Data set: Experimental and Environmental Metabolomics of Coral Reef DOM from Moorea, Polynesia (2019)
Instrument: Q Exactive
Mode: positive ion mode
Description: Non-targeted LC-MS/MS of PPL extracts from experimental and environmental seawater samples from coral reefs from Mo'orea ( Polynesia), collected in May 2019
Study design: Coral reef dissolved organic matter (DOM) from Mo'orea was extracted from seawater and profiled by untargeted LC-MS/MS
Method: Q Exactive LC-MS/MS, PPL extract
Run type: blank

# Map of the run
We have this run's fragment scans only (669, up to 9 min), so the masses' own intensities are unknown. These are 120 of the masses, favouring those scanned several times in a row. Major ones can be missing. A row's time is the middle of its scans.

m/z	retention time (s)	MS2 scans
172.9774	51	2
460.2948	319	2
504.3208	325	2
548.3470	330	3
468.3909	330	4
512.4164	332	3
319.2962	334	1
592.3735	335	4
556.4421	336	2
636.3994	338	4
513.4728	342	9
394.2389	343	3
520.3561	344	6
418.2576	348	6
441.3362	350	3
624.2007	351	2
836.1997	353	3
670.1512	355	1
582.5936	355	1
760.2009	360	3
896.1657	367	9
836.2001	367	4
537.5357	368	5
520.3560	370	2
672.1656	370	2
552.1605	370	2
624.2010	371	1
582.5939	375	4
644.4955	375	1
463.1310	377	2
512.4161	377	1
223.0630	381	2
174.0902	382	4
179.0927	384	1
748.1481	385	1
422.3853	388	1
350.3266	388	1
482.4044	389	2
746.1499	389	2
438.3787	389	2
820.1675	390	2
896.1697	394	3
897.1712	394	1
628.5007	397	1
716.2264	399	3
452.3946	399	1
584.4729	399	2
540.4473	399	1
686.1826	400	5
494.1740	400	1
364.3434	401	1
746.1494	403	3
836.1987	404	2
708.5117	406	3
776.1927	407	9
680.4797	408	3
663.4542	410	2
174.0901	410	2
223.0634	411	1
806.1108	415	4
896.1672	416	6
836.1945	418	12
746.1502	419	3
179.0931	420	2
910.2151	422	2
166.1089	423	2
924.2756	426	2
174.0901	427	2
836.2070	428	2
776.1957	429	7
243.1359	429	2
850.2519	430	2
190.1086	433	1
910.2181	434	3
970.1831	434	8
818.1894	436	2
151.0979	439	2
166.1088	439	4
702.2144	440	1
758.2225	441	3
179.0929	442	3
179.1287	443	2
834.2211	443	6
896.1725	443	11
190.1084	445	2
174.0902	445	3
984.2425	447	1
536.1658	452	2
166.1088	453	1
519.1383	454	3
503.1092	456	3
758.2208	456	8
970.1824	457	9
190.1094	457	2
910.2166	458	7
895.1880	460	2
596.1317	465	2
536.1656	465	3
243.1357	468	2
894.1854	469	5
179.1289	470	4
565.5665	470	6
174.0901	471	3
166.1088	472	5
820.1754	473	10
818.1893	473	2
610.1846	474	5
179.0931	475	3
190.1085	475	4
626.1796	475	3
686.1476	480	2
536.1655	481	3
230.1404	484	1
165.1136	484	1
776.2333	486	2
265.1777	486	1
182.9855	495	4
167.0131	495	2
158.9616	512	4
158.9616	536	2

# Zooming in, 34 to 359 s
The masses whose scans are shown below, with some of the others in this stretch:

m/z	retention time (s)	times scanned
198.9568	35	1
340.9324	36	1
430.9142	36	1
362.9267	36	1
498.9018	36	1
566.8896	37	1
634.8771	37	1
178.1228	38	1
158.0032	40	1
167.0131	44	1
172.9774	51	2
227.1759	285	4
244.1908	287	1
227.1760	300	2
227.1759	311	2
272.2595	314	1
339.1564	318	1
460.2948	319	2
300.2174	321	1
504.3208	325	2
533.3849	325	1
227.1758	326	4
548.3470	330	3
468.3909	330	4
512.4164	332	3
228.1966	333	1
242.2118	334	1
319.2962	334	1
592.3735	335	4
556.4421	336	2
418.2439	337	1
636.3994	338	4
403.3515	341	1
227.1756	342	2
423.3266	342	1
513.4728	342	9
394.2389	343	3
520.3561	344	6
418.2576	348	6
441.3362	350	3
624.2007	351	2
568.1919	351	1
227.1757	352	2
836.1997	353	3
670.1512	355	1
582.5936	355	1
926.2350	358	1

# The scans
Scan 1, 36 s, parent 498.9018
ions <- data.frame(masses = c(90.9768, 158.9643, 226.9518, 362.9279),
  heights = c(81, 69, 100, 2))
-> Reads as salt cluster ion. (p = 0.96)

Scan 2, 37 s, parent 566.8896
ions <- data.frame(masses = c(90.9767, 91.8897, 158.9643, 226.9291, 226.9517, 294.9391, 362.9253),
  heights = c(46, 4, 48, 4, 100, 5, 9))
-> Reads as salt cluster ion. (p = 0.80)

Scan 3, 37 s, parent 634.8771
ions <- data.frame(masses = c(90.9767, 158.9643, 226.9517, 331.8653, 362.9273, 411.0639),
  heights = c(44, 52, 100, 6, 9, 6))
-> Reads as salt cluster ion. (p = 0.80)

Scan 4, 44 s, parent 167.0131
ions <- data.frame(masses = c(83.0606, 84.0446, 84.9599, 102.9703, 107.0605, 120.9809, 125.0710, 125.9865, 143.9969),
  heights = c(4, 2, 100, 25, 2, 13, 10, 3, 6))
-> Reads as inorganic or metal-containing ion. (p = 0.80)

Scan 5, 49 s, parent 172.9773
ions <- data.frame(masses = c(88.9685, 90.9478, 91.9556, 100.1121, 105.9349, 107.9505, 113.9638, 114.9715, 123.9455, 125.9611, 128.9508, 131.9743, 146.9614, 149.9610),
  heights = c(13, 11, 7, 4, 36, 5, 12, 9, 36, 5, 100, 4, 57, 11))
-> Reads as inorganic or metal-containing ion. (p = 0.80)

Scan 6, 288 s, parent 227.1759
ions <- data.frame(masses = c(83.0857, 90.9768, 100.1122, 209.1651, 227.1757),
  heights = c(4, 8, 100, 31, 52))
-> Ion formula C12H23N2O2+; adduct and structure open. (p = 1.00).
Peak formulas, by exact mass: m/z 227.1757 C12H23N2O2+ precursor; m/z 209.1651 C12H21N2O+ (H2O lost); m/z 100.1122 C6H14N+

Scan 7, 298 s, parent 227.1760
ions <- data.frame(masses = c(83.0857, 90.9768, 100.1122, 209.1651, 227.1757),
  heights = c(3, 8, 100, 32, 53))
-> Ion formula C12H23N2O2+; adduct and structure open. (p = 1.00).
Peak formulas, by exact mass: m/z 227.1757 C12H23N2O2+ precursor; m/z 209.1651 C12H21N2O+ (H2O lost); m/z 100.1122 C6H14N+

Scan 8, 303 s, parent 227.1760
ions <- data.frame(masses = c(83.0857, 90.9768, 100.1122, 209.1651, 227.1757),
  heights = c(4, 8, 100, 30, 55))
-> Ion formula C12H23N2O2+; adduct and structure open. (p = 1.00).
Peak formulas, by exact mass: m/z 227.1757 C12H23N2O2+ precursor; m/z 209.1651 C12H21N2O+ (H2O lost); m/z 100.1122 C6H14N+; m/z 83.0857 C6H11+

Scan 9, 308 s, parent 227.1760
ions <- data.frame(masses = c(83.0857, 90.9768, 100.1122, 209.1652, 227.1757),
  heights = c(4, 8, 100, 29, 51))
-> Ion formula C12H23N2O2+; adduct and structure open. (p = 1.00).
Peak formulas, by exact mass: m/z 227.1757 C12H23N2O2+ precursor; m/z 209.1652 C12H21N2O+ (H2O lost); m/z 100.1122 C6H14N+

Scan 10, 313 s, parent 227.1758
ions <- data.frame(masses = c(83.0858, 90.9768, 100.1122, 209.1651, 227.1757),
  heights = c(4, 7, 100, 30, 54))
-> Ion formula C12H23N2O2+; adduct and structure open. (p = 1.00).
Peak formulas, by exact mass: m/z 227.1757 C12H23N2O2+ precursor; m/z 209.1651 C12H21N2O+ (H2O lost); m/z 100.1122 C6H14N+

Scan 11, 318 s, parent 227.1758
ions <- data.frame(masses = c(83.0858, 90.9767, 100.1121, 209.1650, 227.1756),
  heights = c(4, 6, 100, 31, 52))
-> Ion formula C12H23N2O2+; adduct and structure open. (p = 1.00).
Peak formulas, by exact mass: m/z 227.1756 C12H23N2O2+ precursor; m/z 209.1650 C12H21N2O+ (H2O lost); m/z 100.1121 C6H14N+; m/z 83.0858 C6H11+

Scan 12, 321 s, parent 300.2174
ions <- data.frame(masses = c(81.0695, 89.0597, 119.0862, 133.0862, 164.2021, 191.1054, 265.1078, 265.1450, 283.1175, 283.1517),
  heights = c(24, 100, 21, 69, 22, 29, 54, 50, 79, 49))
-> Ion formula C16H30NO4+; adduct and structure open. This scan alone may not settle the call.

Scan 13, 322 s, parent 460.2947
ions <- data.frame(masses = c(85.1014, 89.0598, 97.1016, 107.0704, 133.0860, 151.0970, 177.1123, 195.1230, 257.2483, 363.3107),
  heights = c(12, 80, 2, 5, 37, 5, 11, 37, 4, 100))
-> [M+NH4]+ of C20H42O8S; probably CCCCCCCCCCCCOCCOCCOCCOCCOS(=O)(=O)O or a near isomer. (p = 0.75). Class: Organic sulfuric acids and derivatives.
Peak formulas, by exact mass: m/z 363.3107 C20H43O5+ (H3NO3S lost); m/z 195.1230 C8H19O5+; m/z 177.1123 C8H17O4+; m/z 151.0970 C6H15O4+; m/z 133.0860 C6H13O3+; m/z 107.0704 C4H11O3+; m/z 89.0598 C4H9O2+; m/z 85.1014 C6H13+

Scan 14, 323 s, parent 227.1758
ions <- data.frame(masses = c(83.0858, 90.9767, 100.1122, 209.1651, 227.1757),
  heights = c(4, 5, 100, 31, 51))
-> Ion formula C12H23N2O2+; adduct and structure open. (p = 1.00).
Peak formulas, by exact mass: m/z 227.1757 C12H23N2O2+ precursor; m/z 209.1651 C12H21N2O+ (H2O lost); m/z 100.1122 C6H14N+; m/z 83.0858 C6H11+

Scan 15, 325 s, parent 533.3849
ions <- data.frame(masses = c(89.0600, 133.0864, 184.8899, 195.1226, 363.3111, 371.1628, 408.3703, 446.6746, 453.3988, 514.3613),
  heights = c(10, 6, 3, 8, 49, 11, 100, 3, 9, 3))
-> Fragments with one fitting formula: 133.0864 C6H13O3+, 89.0600 C4H9O2+. No confident formula. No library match.

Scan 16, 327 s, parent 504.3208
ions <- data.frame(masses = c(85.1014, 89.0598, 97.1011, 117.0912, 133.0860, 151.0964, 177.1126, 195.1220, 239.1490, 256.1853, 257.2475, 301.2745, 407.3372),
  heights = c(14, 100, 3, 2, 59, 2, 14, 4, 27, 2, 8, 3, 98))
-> [M+NH4]+ of C22H46O9S; probably C12-alkyl-5-ethoxy-sulfate, CCCCCCCCCCCCOCCOCCOCCOCCOCCOS(=O)(=O)O or a near isomer. (p = 0.74). Class: Organic sulfuric acids and derivatives.
Peak formulas, by exact mass: m/z 407.3372 C22H47O6+ (H3NO3S lost); m/z 257.2475 C16H33O2+; m/z 239.1490 C10H23O6+; m/z 177.1126 C8H17O4+; m/z 133.0860 C6H13O3+; m/z 89.0598 C4H9O2+; m/z 85.1014 C6H13+

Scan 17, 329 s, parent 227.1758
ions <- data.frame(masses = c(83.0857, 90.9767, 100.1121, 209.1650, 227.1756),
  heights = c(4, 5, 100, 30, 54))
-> Ion formula C12H23N2O2+; adduct and structure open. (p = 1.00).
Peak formulas, by exact mass: m/z 227.1756 C12H23N2O2+ precursor; m/z 209.1650 C12H21N2O+ (H2O lost); m/z 100.1121 C6H14N+; m/z 83.0857 C6H11+

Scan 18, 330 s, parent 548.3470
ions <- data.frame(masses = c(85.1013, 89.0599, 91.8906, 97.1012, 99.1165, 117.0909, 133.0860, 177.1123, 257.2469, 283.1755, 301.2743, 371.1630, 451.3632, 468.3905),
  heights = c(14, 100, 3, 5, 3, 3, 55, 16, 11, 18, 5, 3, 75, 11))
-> [M+NH4]+ of C24H50O10S; a weak lead is CCCCCCCCCCCCOCCOCCOCCOCCOCCOCCOS(=O)(=O)O or something close to it. (p = 0.70). Class: Organic sulfuric acids and derivatives.
Peak formulas, by exact mass: m/z 451.3632 C24H51O7+ (H3NO3S lost); m/z 301.2743 C18H37O3+; m/z 283.1755 C12H27O7+; m/z 257.2469 C16H33O2+; m/z 177.1123 C8H17O4+; m/z 133.0860 C6H13O3+; m/z 97.1012 C7H13+; m/z 89.0599 C4H9O2+; m/z 85.1013 C6H13+

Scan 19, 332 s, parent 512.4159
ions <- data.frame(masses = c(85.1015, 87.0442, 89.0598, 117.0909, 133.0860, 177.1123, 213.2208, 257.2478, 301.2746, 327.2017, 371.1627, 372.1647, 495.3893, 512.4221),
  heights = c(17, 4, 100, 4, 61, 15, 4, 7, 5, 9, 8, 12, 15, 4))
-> Ion formula C26H58NO8+; adduct and structure open. (p = 0.99). Class: Organooxygen compounds.
Peak formulas, by exact mass: m/z 512.4221 C26H58NO8+ precursor; m/z 495.3893 C26H55O8+ (NH3 lost); m/z 327.2017 C14H31O8+; m/z 257.2478 C16H33O2+; m/z 213.2208 C14H29O+; m/z 177.1123 C8H17O4+; m/z 133.0860 C6H13O3+; m/z 89.0598 C4H9O2+; m/z 85.1015 C6H13+

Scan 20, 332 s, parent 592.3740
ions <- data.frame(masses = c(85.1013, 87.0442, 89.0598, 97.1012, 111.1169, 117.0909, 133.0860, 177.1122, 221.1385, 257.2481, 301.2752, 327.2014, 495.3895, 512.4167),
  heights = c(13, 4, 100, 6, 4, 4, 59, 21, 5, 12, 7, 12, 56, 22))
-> [M+NH4]+ of C26H54O11S; a weak lead is CCCCCCCCCCCCOCCOCCOCCOCCOCCOCCOCCOS(=O)(=O)O or something close to it. (p = 0.57). Class: Organic sulfuric acids and derivatives.
Peak formulas, by exact mass: m/z 495.3895 C26H55O8+ (H3NO3S lost); m/z 327.2014 C14H31O8+; m/z 301.2752 C18H37O3+; m/z 257.2481 C16H33O2+; m/z 221.1385 C10H21O5+; m/z 177.1122 C8H17O4+; m/z 133.0860 C6H13O3+; m/z 117.0909 C6H13O2+; m/z 97.1012 C7H13+; m/z 89.0598 C4H9O2+; m/z 87.0442 C4H7O2+; m/z 85.1013 C6H13+

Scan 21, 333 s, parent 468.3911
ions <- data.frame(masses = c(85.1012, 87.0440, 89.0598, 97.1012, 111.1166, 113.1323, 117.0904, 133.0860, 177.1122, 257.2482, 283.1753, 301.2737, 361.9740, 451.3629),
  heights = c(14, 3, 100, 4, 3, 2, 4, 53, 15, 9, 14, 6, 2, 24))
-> Likely formula C24H50O7 ([M+NH4]+, ion C24H54NO7+). (p = 0.81). Class: Organooxygen compounds.
Structure candidates for C24H50O7 [M+NH4]+, most likely first: 0.38 Hexaethylene glycol monododecyl ether, CCCCCCCCCCCCOCCOCCOCCOCCOCCOCCO; 0.05 CCCCCCCCCCC(C)OCCOCCOCCOCCOCCOCCO (in silico); 0.57 other
Peak formulas, by exact mass: m/z 451.3629 C24H51O7+ (NH3 lost); m/z 283.1753 C12H27O7+; m/z 257.2482 C16H33O2+; m/z 97.1012 C7H13+; m/z 85.1012 C6H13+

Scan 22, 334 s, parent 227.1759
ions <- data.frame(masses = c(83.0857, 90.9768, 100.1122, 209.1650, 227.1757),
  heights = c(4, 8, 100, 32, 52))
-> Ion formula C12H23N2O2+; adduct and structure open. (p = 1.00).
Peak formulas, by exact mass: m/z 227.1757 C12H23N2O2+ precursor; m/z 209.1650 C12H21N2O+ (H2O lost); m/z 100.1122 C6H14N+

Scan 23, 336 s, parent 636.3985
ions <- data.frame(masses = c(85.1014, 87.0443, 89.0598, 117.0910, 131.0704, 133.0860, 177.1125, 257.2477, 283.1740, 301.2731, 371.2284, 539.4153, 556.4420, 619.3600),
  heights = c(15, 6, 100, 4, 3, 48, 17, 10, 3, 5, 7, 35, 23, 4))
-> [M+NH4]+ of C28H58O12S; probably CCCCCCCCCCCCOCCOCCOCCOCCOCCOCCOCCOCCOS(=O)(=O)O or a near isomer. (p = 0.72). Class: Organic sulfuric acids and derivatives.
Peak formulas, by exact mass: m/z 539.4153 C28H59O9+ (H3NO3S lost); m/z 371.2284 C16H35O9+; m/z 301.2731 C18H37O3+; m/z 257.2477 C16H33O2+; m/z 177.1125 C8H17O4+; m/z 133.0860 C6H13O3+; m/z 117.0910 C6H13O2+; m/z 89.0598 C4H9O2+; m/z 87.0443 C4H7O2+; m/z 85.1014 C6H13+

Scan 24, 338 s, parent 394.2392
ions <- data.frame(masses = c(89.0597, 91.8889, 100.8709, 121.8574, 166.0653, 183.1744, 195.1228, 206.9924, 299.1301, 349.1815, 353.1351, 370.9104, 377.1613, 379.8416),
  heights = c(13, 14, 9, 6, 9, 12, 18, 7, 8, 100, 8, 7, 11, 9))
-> Precursor loses C2H7N to 349.1815. Fragments with one fitting formula: 89.0597 C4H9O2+. No confident formula. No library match.

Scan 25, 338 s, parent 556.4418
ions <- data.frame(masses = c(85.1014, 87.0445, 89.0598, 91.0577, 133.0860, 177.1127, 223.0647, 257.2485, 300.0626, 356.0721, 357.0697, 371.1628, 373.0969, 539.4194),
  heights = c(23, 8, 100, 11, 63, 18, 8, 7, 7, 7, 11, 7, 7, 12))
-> [M+NH4]+ of C28H58O9; a weak lead is Octaethylene glycol monododecyl ether, CCCCCCCCCCCCOCCOCCOCCOCCOCCOCCOCCOCCO or something close to it. (p = 0.55). Class: Organooxygen compounds.
Peak formulas, by exact mass: m/z 539.4194 C28H59O9+ (NH3 lost); m/z 257.2485 C16H33O2+; m/z 177.1127 C8H17O4+; m/z 133.0860 C6H13O3+; m/z 89.0598 C4H9O2+; m/z 87.0445 C4H7O2+; m/z 85.1014 C6H13+

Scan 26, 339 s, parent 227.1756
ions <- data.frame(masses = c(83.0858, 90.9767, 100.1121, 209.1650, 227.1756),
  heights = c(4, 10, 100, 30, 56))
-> Ion formula C12H23N2O2+; adduct and structure open. (p = 1.00).
Peak formulas, by exact mass: m/z 227.1756 C12H23N2O2+ precursor; m/z 209.1650 C12H21N2O+ (H2O lost); m/z 100.1121 C6H14N+; m/z 83.0858 C6H11+

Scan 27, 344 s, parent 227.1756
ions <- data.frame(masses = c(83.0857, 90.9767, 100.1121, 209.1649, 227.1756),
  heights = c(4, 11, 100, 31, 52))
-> Ion formula C12H23N2O2+; adduct and structure open. (p = 1.00).
Peak formulas, by exact mass: m/z 227.1756 C12H23N2O2+ precursor; m/z 209.1649 C12H21N2O+ (H2O lost); m/z 100.1121 C6H14N+; m/z 83.0857 C6H11+

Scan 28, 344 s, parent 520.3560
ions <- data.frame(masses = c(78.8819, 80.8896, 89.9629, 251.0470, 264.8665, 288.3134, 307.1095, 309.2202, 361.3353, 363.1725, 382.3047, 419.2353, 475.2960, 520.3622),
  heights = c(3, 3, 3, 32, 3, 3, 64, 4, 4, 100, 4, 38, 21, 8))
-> Tentatively bis(2,4-ditert-butylphenyl) ethyl phosphate, CCOP(=O)(Oc1ccc(C(C)(C)C)cc1C(C)(C)C)Oc1ccc(C(C)(C)C)cc1C(C)(C)C (C30H47O4P, [M+NH4]+). (p = 0.64).
Structure candidates for C30H47O4P [M+NH4]+, most likely first: 0.64 bis(2,4-ditert-butylphenyl) ethyl phosphate, CCOP(=O)(Oc1ccc(C(C)(C)C)cc1C(C)(C)C)Oc1ccc(C(C)(C)C)cc1C(C)(C)C; 0.36 other
Peak formulas, by exact mass: m/z 475.2960 C28H44O4P+ (C2H7N lost); m/z 419.2353 C24H36O4P+; m/z 363.1725 C20H28O4P+; m/z 307.1095 C16H20O4P+; m/z 251.0470 C12H12O4P+

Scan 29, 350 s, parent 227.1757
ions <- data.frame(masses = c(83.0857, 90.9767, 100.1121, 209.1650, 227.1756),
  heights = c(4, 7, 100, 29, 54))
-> Ion formula C12H23N2O2+; adduct and structure open. (p = 1.00).
Peak formulas, by exact mass: m/z 227.1756 C12H23N2O2+ precursor; m/z 209.1650 C12H21N2O+ (H2O lost); m/z 100.1121 C6H14N+

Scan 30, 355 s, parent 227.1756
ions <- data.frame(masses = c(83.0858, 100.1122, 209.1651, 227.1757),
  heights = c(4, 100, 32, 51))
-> Ion formula C12H23N2O2+; adduct and structure open. (p = 1.00).
Peak formulas, by exact mass: m/z 227.1757 C12H23N2O2+ precursor; m/z 209.1651 C12H21N2O+ (H2O lost); m/z 100.1122 C6H14N+

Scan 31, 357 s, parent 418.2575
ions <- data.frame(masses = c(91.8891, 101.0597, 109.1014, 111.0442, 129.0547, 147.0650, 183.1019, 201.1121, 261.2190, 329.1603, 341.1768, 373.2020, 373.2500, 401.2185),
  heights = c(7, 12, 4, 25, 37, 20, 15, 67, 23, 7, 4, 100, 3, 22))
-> Ranked ion formulas (unconfirmed): C24H36NO5+, score 0.32. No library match.

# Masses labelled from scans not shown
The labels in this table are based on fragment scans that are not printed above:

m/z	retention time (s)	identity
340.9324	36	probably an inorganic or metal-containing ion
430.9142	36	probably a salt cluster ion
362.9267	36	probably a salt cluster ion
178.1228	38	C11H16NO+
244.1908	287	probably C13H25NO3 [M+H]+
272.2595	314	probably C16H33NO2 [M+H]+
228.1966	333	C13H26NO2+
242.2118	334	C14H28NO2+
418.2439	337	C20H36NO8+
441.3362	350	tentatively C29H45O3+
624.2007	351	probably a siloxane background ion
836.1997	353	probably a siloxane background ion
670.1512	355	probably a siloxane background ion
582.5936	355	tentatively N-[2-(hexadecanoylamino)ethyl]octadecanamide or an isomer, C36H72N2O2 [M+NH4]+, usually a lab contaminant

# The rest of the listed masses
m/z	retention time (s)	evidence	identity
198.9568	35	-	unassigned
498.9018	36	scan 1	probably a salt cluster ion
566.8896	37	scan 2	probably a salt cluster ion
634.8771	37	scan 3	probably a salt cluster ion
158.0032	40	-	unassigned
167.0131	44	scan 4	probably an inorganic or metal-containing ion
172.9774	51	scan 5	probably an inorganic or metal-containing ion
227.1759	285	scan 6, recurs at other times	C12H23N2O2+ (perhaps background, or a peak's tail)
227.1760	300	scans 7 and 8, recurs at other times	C12H23N2O2+ (perhaps background, or a peak's tail)
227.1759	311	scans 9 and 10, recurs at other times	C12H23N2O2+ (perhaps background, or a peak's tail)
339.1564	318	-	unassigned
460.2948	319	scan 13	likely CCCCCCCCCCCCOCCOCCOCCOCCOS(=O)(=O)O or an isomer, C20H42O8S [M+NH4]+, usually a lab contaminant
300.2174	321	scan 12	probably C16H30NO4+
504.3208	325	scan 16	likely C12-alkyl-5-ethoxy-sulfate or an isomer, C22H46O9S [M+NH4]+, usually a lab contaminant
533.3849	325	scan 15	unassigned
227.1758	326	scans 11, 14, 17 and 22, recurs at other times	C12H23N2O2+ (perhaps background, or a peak's tail)
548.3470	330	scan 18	tentatively CCCCCCCCCCCCOCCOCCOCCOCCOCCOCCOS(=O)(=O)O or an isomer, C24H50O10S [M+NH4]+, usually a lab contaminant
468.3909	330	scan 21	probably C24H50O7 [M+NH4]+
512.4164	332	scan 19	C26H58NO8+
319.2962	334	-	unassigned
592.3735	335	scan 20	tentatively CCCCCCCCCCCCOCCOCCOCCOCCOCCOCCOCCOS(=O)(=O)O or an isomer, C26H54O11S [M+NH4]+, usually a lab contaminant
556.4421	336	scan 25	tentatively Octaethylene glycol monododecyl ether or an isomer, C28H58O9 [M+NH4]+, usually a lab contaminant
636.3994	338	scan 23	likely CCCCCCCCCCCCOCCOCCOCCOCCOCCOCCOCCOCCOS(=O)(=O)O or an isomer, C28H58O12S [M+NH4]+, usually a lab contaminant
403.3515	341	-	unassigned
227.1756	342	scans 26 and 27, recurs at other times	C12H23N2O2+ (perhaps background, or a peak's tail)
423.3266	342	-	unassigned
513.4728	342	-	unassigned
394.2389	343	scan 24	unassigned
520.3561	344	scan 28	tentatively bis(2,4-ditert-butylphenyl) ethyl phosphate, C30H47O4P [M+NH4]+, usually a lab contaminant
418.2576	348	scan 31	unassigned
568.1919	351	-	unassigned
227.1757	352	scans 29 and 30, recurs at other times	C12H23N2O2+ (perhaps background, or a peak's tail)
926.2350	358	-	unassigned